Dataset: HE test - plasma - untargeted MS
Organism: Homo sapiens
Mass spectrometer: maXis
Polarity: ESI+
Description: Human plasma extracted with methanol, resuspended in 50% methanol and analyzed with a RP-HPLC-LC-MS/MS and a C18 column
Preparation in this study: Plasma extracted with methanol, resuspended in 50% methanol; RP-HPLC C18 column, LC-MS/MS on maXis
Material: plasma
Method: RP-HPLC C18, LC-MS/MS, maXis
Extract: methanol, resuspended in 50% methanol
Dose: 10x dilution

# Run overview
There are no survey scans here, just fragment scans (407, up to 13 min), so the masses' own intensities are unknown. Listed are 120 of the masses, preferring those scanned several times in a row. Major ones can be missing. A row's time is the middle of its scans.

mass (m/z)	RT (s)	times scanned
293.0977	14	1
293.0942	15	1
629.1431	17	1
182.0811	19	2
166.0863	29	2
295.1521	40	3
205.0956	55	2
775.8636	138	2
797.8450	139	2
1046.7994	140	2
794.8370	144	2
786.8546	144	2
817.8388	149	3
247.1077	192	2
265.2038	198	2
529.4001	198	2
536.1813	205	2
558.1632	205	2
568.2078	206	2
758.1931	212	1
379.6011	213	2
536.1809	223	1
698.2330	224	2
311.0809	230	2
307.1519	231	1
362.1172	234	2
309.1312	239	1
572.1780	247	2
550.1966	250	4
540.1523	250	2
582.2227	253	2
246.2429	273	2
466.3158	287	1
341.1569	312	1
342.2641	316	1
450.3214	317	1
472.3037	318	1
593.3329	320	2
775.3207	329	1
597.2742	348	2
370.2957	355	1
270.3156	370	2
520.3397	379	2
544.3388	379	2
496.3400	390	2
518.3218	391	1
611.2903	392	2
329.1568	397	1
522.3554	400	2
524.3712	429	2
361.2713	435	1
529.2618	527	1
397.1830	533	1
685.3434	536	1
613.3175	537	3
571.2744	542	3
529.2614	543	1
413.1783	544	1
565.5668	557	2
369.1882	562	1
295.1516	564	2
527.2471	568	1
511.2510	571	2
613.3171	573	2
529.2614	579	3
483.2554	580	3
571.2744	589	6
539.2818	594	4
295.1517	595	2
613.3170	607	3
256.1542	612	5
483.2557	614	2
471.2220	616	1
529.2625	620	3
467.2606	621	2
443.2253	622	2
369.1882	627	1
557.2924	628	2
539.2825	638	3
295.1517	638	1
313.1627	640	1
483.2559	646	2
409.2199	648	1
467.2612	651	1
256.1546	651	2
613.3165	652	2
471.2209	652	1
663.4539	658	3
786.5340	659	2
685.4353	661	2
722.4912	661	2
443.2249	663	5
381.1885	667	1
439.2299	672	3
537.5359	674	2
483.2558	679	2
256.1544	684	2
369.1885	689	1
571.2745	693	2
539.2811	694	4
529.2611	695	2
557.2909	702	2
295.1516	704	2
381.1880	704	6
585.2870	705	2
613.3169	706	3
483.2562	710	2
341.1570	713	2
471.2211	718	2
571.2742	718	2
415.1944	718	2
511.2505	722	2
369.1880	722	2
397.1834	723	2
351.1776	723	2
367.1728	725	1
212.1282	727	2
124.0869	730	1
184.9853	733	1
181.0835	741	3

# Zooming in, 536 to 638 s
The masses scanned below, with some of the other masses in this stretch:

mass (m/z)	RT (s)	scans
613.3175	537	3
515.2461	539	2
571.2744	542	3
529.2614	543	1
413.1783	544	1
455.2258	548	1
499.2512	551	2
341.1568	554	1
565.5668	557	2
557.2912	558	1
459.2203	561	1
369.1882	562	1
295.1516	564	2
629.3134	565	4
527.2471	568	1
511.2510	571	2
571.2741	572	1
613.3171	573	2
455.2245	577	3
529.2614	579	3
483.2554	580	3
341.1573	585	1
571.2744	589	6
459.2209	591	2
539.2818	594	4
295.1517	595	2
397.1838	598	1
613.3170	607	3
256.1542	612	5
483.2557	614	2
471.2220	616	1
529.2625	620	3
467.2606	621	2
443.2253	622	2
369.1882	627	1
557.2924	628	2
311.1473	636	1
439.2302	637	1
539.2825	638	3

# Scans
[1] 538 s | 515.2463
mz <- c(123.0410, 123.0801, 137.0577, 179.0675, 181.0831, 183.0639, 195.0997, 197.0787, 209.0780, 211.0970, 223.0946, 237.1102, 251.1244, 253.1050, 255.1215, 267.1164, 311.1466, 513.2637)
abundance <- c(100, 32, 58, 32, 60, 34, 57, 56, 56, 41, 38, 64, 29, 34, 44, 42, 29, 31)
Tentative composition C21H35N6O9+. The call may need more than this one scan.
Peak formulas, by exact mass:
253.1050 = C9H13N6O3+
311.1466 = C12H19N6O4+

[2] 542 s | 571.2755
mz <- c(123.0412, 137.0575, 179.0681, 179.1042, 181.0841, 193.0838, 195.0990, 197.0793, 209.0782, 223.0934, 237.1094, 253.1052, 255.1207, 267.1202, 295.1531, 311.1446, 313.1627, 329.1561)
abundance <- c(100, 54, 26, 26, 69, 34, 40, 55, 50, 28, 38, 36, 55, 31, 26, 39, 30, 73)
Not annotated.

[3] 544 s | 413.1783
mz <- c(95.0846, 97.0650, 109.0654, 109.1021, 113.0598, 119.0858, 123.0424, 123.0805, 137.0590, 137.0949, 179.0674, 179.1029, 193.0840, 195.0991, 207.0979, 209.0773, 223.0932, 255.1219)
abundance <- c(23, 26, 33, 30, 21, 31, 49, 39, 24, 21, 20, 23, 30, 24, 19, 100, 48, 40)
Small ions: 119.0858 C9H11+, 113.0598 C6H9O2+, 97.0650 C6H9O+.

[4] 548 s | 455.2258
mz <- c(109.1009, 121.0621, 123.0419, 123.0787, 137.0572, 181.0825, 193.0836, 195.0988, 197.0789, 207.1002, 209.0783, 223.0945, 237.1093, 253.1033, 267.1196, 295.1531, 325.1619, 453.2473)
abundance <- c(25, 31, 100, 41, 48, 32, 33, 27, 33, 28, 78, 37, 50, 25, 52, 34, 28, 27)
C21H36NaO9+; most likely C21H36O9 as [M+Na]+. No structure assigned.
Peak formulas, by exact mass:
109.1009 = C8H13+
325.1619 = C15H26NaO6+

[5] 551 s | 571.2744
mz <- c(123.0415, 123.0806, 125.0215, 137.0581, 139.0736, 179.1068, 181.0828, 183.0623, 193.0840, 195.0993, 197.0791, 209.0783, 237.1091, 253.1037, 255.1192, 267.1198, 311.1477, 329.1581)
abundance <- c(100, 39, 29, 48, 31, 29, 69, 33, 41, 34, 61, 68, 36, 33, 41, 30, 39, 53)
Unknown.

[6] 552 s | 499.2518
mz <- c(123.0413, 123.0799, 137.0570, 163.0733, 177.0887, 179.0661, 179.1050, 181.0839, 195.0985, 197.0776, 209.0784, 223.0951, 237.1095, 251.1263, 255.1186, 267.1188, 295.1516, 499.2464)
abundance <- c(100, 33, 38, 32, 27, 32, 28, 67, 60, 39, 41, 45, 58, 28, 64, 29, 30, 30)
No annotation.

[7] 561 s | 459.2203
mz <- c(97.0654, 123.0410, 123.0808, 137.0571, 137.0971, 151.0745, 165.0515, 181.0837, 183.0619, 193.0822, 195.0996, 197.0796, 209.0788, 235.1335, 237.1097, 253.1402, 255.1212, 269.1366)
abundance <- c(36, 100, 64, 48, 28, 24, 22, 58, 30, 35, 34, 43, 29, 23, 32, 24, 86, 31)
No annotation.

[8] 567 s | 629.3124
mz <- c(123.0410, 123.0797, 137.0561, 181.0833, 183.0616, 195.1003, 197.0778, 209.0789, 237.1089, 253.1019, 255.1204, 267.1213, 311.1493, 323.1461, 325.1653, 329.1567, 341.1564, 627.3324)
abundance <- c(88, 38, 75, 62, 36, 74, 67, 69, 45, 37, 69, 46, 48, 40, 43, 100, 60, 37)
Not annotated.

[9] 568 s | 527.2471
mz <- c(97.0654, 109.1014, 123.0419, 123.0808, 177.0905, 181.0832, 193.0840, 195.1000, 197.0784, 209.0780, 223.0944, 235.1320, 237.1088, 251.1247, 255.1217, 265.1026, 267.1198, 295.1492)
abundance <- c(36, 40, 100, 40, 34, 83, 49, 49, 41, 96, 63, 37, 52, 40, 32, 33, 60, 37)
Small ions: 109.1014 C8H13+.

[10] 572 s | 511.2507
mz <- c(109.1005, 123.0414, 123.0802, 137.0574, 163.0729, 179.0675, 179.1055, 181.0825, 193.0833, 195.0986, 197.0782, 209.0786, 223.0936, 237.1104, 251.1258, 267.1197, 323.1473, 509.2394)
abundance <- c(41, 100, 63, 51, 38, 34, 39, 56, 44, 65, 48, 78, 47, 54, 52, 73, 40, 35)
Tentative composition C22H35N6O8+. The call may need more than this one scan.
Peak formulas, by exact mass:
109.1005 = C8H13+
163.0729 = C6H7N6+
179.1055 = C9H13N3O+•
251.1258 = C10H15N6O2+
323.1473 = C15H21N3O5+•

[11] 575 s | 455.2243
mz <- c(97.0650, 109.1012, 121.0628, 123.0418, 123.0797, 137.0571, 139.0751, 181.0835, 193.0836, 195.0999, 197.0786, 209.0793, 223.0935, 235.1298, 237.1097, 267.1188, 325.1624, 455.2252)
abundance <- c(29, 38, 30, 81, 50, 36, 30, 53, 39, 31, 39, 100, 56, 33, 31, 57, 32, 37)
C21H36NaO9+; most likely C21H36O9 as [M+Na]+. No structure assigned. A better scan would help confirm this.
Peak formulas, by exact mass:
97.0650 = C6H9O+
109.1012 = C8H13+
139.0751 = C8H11O2+
325.1624 = C15H26NaO6+
455.2252 = precursor

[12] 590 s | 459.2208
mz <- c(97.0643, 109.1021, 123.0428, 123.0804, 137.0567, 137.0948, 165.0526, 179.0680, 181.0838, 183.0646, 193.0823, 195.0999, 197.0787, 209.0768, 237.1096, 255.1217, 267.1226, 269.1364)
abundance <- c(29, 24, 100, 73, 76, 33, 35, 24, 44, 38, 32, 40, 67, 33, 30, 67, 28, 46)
Small ions: 97.0643 C6H9O+.

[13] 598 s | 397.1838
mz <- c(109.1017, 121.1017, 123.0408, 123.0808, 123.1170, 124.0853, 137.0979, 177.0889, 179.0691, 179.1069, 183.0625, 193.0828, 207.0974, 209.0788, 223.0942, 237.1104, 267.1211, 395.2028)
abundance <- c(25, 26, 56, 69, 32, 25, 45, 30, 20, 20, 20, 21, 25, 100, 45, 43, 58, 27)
Tentative composition C18H30NaO8+. The call may need more than this one scan.
Peak formulas, by exact mass:
109.1017 = C8H13+
121.1017 = C9H13+
123.1170 = C9H15+
179.1069 = C11H15O2+

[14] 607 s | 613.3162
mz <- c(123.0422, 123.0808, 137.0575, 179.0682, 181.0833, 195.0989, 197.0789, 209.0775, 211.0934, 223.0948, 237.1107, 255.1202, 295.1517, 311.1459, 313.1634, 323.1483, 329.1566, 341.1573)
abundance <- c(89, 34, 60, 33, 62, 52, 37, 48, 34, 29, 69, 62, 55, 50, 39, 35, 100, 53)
No confident match or formula.

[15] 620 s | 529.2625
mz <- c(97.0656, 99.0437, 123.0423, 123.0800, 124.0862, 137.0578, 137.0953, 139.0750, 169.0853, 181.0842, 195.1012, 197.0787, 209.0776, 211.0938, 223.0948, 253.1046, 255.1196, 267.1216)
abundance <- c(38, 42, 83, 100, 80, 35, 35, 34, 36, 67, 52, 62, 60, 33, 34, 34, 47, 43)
Small ions: 99.0437 C5H7O2+.

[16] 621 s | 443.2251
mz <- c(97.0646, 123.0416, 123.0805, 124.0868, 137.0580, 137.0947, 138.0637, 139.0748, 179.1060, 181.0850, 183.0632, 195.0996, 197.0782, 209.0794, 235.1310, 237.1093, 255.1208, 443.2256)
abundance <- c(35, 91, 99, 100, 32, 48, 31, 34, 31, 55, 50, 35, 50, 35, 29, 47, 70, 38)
Tentative composition C20H36NaO9+. A better scan would help confirm this.
Peak formulas, by exact mass:
97.0646 = C6H9O+
139.0748 = C8H11O2+
179.1060 = C11H15O2+
443.2256 = precursor

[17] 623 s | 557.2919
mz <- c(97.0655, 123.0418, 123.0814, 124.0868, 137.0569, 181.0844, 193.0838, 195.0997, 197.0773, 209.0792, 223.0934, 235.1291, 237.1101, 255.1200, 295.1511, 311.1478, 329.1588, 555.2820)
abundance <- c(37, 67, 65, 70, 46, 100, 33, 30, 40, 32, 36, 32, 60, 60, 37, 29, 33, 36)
Small ions: 124.0868 C6H10N3+.

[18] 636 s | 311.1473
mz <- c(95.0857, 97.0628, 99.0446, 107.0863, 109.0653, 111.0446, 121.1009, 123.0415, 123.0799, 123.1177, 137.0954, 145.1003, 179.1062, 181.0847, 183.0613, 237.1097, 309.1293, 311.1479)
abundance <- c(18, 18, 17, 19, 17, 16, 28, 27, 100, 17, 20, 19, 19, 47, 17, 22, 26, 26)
Neutral losses: C5H8O4 to 179.1062. Small ions: 121.1009 C9H13+, 95.0857 C7H11+.

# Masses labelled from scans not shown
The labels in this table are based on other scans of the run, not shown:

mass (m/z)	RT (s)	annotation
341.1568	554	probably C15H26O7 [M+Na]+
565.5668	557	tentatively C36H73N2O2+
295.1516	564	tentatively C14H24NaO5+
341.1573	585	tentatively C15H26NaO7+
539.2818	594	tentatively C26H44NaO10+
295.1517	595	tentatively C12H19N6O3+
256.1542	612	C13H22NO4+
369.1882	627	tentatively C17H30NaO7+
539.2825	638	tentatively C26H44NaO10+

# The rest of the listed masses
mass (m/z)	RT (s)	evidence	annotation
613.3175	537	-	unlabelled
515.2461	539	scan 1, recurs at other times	tentatively C21H35N6O9+ (perhaps background, or a peak's tail)
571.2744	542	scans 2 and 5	unlabelled
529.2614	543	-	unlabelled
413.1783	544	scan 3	unlabelled
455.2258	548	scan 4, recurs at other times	probably C21H36O9 [M+Na]+ (perhaps background, or a peak's tail)
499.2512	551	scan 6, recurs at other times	unlabelled (perhaps background, or a peak's tail)
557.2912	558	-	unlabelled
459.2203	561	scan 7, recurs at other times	unlabelled (perhaps background, or a peak's tail)
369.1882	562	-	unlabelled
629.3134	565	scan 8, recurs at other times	unlabelled (perhaps background, or a peak's tail)
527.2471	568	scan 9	unlabelled
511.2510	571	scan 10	tentatively C22H35N6O8+
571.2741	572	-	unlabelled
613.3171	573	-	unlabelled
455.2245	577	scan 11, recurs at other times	probably C21H36O9 [M+Na]+ (perhaps background, or a peak's tail)
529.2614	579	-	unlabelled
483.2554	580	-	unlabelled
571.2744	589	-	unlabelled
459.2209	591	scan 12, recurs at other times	unlabelled (perhaps background, or a peak's tail)
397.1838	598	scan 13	tentatively C18H30NaO8+
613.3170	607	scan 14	unlabelled
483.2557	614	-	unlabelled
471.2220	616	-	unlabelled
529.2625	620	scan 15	unlabelled
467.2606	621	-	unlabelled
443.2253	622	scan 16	tentatively C20H36NaO9+
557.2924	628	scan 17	unlabelled
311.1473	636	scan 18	unlabelled
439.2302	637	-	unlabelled